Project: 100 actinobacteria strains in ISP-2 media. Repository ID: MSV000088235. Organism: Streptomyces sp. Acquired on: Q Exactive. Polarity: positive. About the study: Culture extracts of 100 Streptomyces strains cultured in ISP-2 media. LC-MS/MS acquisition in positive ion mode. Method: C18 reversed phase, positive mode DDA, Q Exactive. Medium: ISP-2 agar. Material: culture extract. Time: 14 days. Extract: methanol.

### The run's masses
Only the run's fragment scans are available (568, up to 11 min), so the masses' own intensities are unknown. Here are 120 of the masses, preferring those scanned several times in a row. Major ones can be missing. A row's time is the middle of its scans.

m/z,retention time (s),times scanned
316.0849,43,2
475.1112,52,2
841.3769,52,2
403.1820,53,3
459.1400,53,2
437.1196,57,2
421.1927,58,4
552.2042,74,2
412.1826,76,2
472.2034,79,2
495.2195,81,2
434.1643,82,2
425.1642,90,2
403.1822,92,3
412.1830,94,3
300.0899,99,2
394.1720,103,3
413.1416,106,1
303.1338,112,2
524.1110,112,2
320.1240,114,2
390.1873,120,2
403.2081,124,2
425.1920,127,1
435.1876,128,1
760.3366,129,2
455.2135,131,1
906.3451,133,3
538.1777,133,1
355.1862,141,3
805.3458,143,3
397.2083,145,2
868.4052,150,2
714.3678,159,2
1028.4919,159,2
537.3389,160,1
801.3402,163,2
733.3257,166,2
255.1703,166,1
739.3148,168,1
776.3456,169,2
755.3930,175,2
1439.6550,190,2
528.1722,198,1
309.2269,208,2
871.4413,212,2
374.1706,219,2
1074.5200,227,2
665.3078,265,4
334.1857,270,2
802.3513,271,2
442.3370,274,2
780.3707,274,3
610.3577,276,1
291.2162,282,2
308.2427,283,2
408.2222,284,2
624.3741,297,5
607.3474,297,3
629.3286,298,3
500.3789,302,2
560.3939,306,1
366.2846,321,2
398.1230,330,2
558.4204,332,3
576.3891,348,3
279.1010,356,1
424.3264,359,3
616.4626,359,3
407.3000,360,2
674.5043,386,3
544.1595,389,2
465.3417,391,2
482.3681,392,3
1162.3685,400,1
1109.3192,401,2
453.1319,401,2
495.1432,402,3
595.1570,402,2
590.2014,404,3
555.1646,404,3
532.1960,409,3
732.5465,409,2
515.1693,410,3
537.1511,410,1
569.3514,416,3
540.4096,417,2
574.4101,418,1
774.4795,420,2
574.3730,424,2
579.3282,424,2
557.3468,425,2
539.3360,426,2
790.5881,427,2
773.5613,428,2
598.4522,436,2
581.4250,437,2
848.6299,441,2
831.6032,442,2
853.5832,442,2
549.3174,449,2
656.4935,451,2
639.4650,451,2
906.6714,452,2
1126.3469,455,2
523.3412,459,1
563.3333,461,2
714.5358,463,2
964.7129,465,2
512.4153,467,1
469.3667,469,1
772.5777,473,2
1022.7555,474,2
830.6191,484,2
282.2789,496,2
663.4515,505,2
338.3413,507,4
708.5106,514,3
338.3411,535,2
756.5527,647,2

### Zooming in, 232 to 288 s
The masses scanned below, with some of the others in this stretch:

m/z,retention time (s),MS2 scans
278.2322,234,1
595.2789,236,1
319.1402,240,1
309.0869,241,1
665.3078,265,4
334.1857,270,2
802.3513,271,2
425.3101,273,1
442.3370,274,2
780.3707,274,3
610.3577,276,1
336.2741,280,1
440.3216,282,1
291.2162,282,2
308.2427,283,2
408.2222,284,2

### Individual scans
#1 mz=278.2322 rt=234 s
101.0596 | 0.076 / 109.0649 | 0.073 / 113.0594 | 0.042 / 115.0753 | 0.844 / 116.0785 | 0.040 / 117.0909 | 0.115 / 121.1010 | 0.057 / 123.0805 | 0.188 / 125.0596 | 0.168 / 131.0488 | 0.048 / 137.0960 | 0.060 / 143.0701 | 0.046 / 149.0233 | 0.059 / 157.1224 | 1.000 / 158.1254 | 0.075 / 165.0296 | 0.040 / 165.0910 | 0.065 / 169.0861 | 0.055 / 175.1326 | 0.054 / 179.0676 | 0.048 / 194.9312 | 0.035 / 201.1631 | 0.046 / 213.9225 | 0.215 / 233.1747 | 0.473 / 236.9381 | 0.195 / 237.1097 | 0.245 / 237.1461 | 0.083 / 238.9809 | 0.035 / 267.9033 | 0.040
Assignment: Precursor loses C2H7N to 233.1747.

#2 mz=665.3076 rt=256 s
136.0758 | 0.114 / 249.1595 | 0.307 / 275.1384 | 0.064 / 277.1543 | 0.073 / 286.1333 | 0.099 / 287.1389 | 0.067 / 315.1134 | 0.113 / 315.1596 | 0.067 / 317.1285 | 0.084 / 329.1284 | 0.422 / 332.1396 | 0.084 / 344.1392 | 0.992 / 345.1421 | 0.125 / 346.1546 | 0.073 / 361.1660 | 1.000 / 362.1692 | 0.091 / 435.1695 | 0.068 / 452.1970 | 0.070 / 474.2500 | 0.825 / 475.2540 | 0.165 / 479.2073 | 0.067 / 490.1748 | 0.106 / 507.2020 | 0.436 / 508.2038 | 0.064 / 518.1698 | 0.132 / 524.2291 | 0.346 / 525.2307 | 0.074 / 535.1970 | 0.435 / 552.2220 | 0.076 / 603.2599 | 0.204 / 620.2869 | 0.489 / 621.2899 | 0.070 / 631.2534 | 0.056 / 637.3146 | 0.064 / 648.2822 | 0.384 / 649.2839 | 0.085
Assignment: Precursor loses NH3 to 648.2822, CH3NO to 620.2869. Small ions: 136.0758 C8H10NO+. Ranked ion formulas (unconfirmed): C36H45N2O10+, score 0.36; C33H49N2O10S+, score 0.09.

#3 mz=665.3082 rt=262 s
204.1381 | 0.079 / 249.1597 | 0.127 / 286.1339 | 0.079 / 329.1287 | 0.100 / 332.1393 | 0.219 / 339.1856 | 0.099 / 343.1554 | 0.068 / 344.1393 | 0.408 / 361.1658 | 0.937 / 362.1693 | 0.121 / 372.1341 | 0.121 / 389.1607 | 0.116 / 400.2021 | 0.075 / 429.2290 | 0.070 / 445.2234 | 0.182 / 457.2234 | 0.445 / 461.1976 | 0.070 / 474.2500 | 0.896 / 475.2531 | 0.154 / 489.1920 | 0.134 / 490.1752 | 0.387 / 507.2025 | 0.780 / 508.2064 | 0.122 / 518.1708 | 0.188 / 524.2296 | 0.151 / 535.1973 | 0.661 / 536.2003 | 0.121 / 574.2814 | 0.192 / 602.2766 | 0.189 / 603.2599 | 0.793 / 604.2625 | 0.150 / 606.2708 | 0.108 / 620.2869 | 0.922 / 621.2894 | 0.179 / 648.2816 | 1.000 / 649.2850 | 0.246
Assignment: Precursor loses NH3 to 648.2816, CH3NO to 620.2869. Ranked ion formulas (unconfirmed): C36H45N2O10+, score 0.31.

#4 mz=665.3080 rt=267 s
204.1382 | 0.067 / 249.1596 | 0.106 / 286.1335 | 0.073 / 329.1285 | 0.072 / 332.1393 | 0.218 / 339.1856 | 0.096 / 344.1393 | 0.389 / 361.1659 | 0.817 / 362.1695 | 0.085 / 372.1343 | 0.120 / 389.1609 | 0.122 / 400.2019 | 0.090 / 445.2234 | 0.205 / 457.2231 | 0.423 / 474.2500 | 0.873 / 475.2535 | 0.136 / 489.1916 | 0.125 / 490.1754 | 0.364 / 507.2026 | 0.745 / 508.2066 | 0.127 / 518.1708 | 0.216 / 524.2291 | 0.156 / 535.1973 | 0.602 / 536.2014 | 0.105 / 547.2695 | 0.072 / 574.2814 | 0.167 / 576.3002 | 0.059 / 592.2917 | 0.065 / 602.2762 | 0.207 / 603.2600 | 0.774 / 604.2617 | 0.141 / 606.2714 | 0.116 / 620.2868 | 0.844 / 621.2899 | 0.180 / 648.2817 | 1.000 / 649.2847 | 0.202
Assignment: Precursor loses NH3 to 648.2817, CH3NO to 620.2868. Ranked ion formulas (unconfirmed): C36H45N2O10+, score 0.23.

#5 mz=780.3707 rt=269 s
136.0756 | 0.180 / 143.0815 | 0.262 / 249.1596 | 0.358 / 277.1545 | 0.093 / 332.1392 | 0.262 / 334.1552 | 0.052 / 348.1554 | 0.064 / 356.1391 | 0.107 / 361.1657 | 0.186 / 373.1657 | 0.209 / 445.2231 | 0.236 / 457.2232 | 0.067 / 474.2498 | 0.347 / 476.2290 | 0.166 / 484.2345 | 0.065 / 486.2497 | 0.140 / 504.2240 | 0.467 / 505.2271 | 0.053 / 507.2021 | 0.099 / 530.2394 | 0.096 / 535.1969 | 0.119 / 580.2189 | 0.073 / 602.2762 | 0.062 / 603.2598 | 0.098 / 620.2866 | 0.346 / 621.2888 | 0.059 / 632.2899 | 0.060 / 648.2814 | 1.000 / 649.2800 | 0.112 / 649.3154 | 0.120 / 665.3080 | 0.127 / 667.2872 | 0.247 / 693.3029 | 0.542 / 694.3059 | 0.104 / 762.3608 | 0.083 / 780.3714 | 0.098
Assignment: C42H50N7O8+; most likely C42H49N7O8 as [M+H]+. No structure assigned. Likely class: Carboxylic acids and derivatives.
Peaks: 780.3714 = precursor; 762.3608 = C42H48N7O7+ (H2O lost); 693.3029 = C38H41N6O7+ (C4H9NO lost); 667.2872 = C36H39N6O7+; 648.2814 = C37H38N5O6+; 620.2866 = C36H38N5O5+; 603.2598 = C36H35N4O5+; 580.2189 = C32H30N5O6+; 535.1969 = C31H27N4O5+; 530.2394 = C29H32N5O5+; 504.2240 = C27H30N5O5+; 356.1391 = C22H18N3O2+; 334.1552 = C20H20N3O2+; 332.1392 = C20H18N3O2+; 277.1545 = C15H21N2O3+; 249.1596 = C14H21N2O2+; 143.0815 = C6H11N2O2+; 136.0756 = C8H10NO+

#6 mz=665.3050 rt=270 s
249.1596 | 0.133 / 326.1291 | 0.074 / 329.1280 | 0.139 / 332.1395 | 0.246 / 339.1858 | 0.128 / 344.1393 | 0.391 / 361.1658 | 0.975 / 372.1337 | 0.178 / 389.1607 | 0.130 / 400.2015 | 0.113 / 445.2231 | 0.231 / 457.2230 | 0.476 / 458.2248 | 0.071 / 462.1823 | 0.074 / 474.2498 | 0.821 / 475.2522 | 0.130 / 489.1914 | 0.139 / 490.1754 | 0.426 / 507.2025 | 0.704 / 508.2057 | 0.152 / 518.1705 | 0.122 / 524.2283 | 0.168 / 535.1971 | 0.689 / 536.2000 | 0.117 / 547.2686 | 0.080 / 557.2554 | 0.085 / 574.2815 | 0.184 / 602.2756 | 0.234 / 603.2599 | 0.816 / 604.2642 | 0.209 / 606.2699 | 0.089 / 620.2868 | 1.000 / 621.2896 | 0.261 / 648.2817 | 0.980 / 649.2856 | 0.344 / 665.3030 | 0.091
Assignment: Ranked ion formulas (unconfirmed): C36H45N2O10+, score 0.15.

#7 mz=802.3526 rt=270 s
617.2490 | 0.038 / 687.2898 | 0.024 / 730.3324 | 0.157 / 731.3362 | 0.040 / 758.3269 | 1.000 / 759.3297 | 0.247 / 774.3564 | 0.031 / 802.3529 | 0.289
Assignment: Elutes with scan 5, and the two masses fit one molecule, C42H49N7O8, as [M+H]+ there and [M+Na]+ here. That would make the ion C42H49N7NaO8+.

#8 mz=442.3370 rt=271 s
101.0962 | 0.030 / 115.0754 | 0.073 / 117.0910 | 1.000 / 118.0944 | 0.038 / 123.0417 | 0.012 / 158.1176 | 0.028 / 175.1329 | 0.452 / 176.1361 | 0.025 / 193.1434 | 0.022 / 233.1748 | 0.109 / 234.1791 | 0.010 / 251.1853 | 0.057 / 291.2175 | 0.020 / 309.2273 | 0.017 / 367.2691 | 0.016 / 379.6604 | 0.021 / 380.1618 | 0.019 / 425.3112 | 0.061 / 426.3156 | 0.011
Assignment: [M+NH4]+ of C21H44O8, probably PPG (7), CC(O)COC(C)COC(C)COC(C)COC(C)COC(C)COC(C)CO. Likely class: Organooxygen compounds.
Chance of each structure for C21H44O8 [M+NH4]+: PPG (7), CC(O)COC(C)COC(C)COC(C)COC(C)COC(C)COC(C)CO: 75%; CC(O)COCC(C)OCC(C)OCC(C)OCC(C)OCC(C)OCC(C)O: 4%; other: 21%
Peaks: 425.3112 = C21H45O8+ (NH3 lost); 251.1853 = C12H27O5+; 233.1748 = C12H25O4+; 175.1329 = C9H19O3+; 117.0910 = C6H13O2+; 115.0754 = C6H11O2+

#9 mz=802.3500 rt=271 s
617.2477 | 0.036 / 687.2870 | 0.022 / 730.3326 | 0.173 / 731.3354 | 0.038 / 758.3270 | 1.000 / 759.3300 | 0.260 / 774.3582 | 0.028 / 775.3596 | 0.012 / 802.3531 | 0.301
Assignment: Comes out with scan 5, and together they fit one molecule, C42H49N7O8, as [M+H]+ there and [M+Na]+ here. That would make the ion C42H49N7NaO8+.

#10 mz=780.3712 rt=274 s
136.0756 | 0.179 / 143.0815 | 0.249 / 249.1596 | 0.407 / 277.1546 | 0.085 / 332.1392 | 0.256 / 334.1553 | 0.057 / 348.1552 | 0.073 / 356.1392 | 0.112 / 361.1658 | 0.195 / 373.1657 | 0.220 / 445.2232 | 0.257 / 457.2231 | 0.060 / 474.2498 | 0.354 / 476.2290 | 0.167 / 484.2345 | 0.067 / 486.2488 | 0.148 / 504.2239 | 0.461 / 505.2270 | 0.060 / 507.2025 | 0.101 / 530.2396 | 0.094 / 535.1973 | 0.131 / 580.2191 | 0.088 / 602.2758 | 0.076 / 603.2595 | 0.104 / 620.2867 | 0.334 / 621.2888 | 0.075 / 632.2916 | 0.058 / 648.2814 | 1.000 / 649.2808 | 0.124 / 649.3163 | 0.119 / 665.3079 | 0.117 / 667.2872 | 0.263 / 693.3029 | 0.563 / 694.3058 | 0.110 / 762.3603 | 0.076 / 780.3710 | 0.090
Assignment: C42H50N7O8+; most likely C42H49N7O8 as [M+H]+. No structure assigned. Likely class: Carboxylic acids and derivatives.
Peaks: 780.3710 = precursor; 762.3603 = C42H48N7O7+ (H2O lost); 693.3029 = C38H41N6O7+ (C4H9NO lost); 667.2872 = C36H39N6O7+; 648.2814 = C37H38N5O6+; 620.2867 = C36H38N5O5+; 580.2191 = C32H30N5O6+; 535.1973 = C31H27N4O5+; 530.2396 = C29H32N5O5+; 504.2239 = C27H30N5O5+; 356.1392 = C22H18N3O2+; 334.1553 = C20H20N3O2+; 332.1392 = C20H18N3O2+; 277.1546 = C15H21N2O3+; 249.1596 = C14H21N2O2+; 143.0815 = C6H11N2O2+; 136.0756 = C8H10NO+

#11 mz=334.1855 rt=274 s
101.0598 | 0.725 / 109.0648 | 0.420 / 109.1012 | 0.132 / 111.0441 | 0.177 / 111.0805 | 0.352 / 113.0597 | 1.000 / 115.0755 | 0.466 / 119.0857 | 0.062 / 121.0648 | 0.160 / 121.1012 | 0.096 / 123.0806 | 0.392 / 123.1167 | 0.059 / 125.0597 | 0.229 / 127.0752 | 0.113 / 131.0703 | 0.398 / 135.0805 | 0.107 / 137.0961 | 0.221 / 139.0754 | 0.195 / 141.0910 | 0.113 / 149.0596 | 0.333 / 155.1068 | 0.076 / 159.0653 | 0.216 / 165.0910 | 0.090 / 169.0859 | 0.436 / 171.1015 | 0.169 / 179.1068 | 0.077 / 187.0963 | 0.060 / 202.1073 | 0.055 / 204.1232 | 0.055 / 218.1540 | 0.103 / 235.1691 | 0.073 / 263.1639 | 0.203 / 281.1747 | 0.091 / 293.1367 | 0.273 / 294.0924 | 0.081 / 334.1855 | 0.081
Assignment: C15H28NO7+; most likely C15H24O7 as [M+NH4]+. No structure assigned. A better scan would help confirm this.
Peaks: 334.1855 = precursor; 218.1540 = C14H20NO+; 204.1232 = C9H18NO4+; 202.1073 = C9H16NO4+; 187.0963 = C9H15O4+; 179.1068 = C11H15O2+; 171.1015 = C9H15O3+; 169.0859 = C9H13O3+; 165.0910 = C10H13O2+; 159.0653 = C7H11O4+; 155.1068 = C9H15O2+; 149.0596 = C9H9O2+; 141.0910 = C8H13O2+; 139.0754 = C8H11O2+; 137.0961 = C9H13O+; 135.0805 = C9H11O+; 131.0703 = C6H11O3+; 127.0752 = C7H11O2+; 125.0597 = C7H9O2+; 123.1167 = C9H15+; 121.1012 = C9H13+; 121.0648 = C8H9O+; 119.0857 = C9H11+; 115.0755 = C6H11O2+; 113.0597 = C6H9O2+; 111.0805 = C7H11O+; 111.0441 = C6H7O2+; 109.1012 = C8H13+; 109.0648 = C7H9O+; 101.0598 = C5H9O2+

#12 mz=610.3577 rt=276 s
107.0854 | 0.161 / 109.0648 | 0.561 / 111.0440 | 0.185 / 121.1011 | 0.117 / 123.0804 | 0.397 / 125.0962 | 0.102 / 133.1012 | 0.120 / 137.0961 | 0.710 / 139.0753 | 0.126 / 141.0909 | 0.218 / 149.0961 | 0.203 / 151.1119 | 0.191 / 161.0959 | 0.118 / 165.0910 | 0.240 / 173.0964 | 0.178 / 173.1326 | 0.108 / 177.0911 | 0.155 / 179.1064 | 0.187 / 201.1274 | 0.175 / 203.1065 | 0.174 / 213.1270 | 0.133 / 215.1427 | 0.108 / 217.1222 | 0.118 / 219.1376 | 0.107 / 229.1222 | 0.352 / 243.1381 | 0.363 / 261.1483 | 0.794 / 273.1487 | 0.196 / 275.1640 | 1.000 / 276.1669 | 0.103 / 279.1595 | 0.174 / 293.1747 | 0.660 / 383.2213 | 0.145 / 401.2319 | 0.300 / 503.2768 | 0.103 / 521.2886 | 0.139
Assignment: Tentative composition C32H52NO10+.
Peaks: 521.2886 = C32H41O6+; 401.2319 = C24H33O5+; 293.1747 = C17H25O4+; 279.1595 = C16H23O4+; 275.1640 = C17H23O3+; 273.1487 = C17H21O3+; 261.1483 = C16H21O3+; 243.1381 = C16H19O2+; 229.1222 = C15H17O2+; 219.1376 = C14H19O2+; 217.1222 = C14H17O2+; 215.1427 = C15H19O+; 213.1270 = C15H17O+; 203.1065 = C13H15O2+; 201.1274 = C14H17O+; 179.1064 = C11H15O2+; 177.0911 = C11H13O2+; 173.1326 = C13H17+; 173.0964 = C12H13O+; 165.0910 = C10H13O2+; 161.0959 = C11H13O+; 151.1119 = C10H15O+; 149.0961 = C10H13O+; 141.0909 = C8H13O2+; 139.0753 = C8H11O2+; 137.0961 = C9H13O+; 133.1012 = C10H13+; 125.0962 = C8H13O+; 121.1011 = C9H13+; 111.0440 = C6H7O2+; 109.0648 = C7H9O+; 107.0854 = C8H11+

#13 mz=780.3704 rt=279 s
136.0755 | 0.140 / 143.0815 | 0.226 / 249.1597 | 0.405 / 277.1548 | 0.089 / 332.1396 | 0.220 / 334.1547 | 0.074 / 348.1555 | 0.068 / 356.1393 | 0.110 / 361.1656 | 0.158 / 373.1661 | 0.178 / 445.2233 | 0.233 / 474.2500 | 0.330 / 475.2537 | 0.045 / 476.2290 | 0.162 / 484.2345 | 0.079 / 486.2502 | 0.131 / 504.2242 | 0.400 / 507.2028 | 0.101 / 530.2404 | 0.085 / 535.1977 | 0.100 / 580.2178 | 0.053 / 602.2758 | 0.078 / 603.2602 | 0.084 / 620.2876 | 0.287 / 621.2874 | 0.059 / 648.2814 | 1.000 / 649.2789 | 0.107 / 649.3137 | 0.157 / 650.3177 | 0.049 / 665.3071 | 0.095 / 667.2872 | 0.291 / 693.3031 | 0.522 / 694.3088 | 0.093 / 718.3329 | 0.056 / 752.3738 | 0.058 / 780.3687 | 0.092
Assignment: C42H50N7O8+; most likely C42H49N7O8 as [M+H]+. No structure assigned. Likely class: Carboxylic acids and derivatives.
Peaks: 780.3687 = precursor; 752.3738 = C41H50N7O7+ (CO lost); 718.3329 = C40H44N7O6+ (C2H6O2 lost); 693.3031 = C38H41N6O7+ (C4H9NO lost); 667.2872 = C36H39N6O7+; 665.3071 = C37H41N6O6+; 648.2814 = C37H38N5O6+; 603.2602 = C36H35N4O5+; 535.1977 = C31H27N4O5+; 530.2404 = C29H32N5O5+; 504.2242 = C27H30N5O5+; 356.1393 = C22H18N3O2+; 334.1547 = C20H20N3O2+; 332.1396 = C20H18N3O2+; 277.1548 = C15H21N2O3+; 249.1597 = C14H21N2O2+; 143.0815 = C6H11N2O2+; 136.0755 = C8H10NO+

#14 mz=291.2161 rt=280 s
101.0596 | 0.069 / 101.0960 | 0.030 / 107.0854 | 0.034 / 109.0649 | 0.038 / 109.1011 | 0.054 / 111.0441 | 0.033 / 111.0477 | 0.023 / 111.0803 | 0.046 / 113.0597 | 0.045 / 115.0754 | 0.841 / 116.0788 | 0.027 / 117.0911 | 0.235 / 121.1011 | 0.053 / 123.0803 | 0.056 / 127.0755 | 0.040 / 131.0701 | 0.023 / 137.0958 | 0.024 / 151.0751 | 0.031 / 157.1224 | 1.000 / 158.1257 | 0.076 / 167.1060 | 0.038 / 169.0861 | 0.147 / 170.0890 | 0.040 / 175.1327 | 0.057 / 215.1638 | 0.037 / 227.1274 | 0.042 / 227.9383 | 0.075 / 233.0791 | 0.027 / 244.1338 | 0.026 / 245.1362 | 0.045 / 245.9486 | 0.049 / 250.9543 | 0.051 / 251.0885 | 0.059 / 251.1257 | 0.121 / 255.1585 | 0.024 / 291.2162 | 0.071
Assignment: C15H31O5+; most likely C15H30O5 as [M+H]+. No structure assigned.
Peaks: 291.2162 = precursor; 175.1327 = C9H19O3+; 157.1224 = C9H17O2+; 127.0755 = C7H11O2+; 121.1011 = C9H13+; 117.0911 = C6H13O2+; 115.0754 = C6H11O2+; 113.0597 = C6H9O2+; 111.0803 = C7H11O+; 109.1011 = C8H13+; 101.0596 = C5H9O2+

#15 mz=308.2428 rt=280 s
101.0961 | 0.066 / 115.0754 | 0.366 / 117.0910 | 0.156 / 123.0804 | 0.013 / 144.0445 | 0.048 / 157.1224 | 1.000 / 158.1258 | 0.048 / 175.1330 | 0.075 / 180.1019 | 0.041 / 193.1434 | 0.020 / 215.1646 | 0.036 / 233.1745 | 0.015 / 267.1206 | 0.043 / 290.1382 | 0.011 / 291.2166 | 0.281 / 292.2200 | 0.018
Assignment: Appears at about the same time as scan 14, and together they fit one molecule, C15H30O5, as [M+H]+ there and [M+NH4]+ here. That would make the ion C15H34NO5+.
Peaks: 291.2166 = C15H31O5+ (NH3 lost); 175.1330 = C9H19O3+; 157.1224 = C9H17O2+; 117.0910 = C6H13O2+; 115.0754 = C6H11O2+; 101.0961 = C6H13O+

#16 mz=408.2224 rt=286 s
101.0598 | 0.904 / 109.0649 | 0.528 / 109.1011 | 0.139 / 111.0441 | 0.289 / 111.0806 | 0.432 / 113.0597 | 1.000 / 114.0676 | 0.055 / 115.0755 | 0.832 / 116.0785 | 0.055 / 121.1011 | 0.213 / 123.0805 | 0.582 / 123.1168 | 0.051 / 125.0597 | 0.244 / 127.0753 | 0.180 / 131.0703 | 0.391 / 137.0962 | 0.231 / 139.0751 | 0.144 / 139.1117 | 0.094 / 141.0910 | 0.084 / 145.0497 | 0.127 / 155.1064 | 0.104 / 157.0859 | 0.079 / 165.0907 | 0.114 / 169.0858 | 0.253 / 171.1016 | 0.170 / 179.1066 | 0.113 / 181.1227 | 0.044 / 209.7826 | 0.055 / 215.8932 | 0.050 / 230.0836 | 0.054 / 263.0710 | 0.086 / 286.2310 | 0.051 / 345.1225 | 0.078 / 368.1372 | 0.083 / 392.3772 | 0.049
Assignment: C18H34NO9+; most likely C18H30O9 as [M+NH4]+. No structure assigned.
Peaks: 181.1227 = C11H17O2+; 179.1066 = C11H15O2+; 171.1016 = C9H15O3+; 169.0858 = C9H13O3+; 165.0907 = C10H13O2+; 157.0859 = C8H13O3+; 155.1064 = C9H15O2+; 145.0497 = C6H9O4+; 141.0910 = C8H13O2+; 139.1117 = C9H15O+; 139.0751 = C8H11O2+; 137.0962 = C9H13O+; 131.0703 = C6H11O3+; 127.0753 = C7H11O2+; 125.0597 = C7H9O2+; 123.1168 = C9H15+; 121.1011 = C9H13+; 115.0755 = C6H11O2+; 113.0597 = C6H9O2+; 111.0806 = C7H11O+; 111.0441 = C6H7O2+; 109.1011 = C8H13+; 109.0649 = C7H9O+; 101.0598 = C5H9O2+

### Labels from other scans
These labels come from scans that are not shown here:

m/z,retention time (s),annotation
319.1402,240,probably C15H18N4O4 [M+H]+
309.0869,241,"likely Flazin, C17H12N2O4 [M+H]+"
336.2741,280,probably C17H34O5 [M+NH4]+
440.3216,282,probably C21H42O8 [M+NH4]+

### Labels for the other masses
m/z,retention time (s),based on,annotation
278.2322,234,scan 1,not assigned
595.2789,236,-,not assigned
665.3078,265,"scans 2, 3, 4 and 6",not assigned
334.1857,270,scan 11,probably C15H24O7 [M+NH4]+
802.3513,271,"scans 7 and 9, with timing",probably [M+Na]+ of the molecule that gives 780.3707 (C42H49N7O8)
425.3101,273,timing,"probably [M+H]+ of the molecule that gives 442.3370 (likely PPG (7)), usually a lab contaminant"
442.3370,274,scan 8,"likely PPG (7), C21H44O8 [M+NH4]+, usually a lab contaminant"
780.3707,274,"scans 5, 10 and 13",probably C42H49N7O8 [M+H]+
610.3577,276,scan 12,tentatively C32H52NO10+
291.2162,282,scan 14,probably C15H30O5 [M+H]+
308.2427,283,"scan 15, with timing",probably [M+NH4]+ of the molecule that gives 291.2162 (C15H30O5)
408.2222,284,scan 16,probably C18H30O9 [M+NH4]+

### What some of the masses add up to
- At 274 s, 2 masses probably come from one molecule, likely PPG (7) (C21H44O8), usually a lab contaminant: 442.3370 [M+NH4]+ and 425.3101 [M+H]+.
- At 274 s, 2 masses probably come from one molecule, C42H49N7O8: 780.3707 [M+H]+ and 802.3513 [M+Na]+.
- At 282 s, 2 masses probably come from one molecule, C15H30O5: 291.2162 [M+H]+ and 308.2427 [M+NH4]+.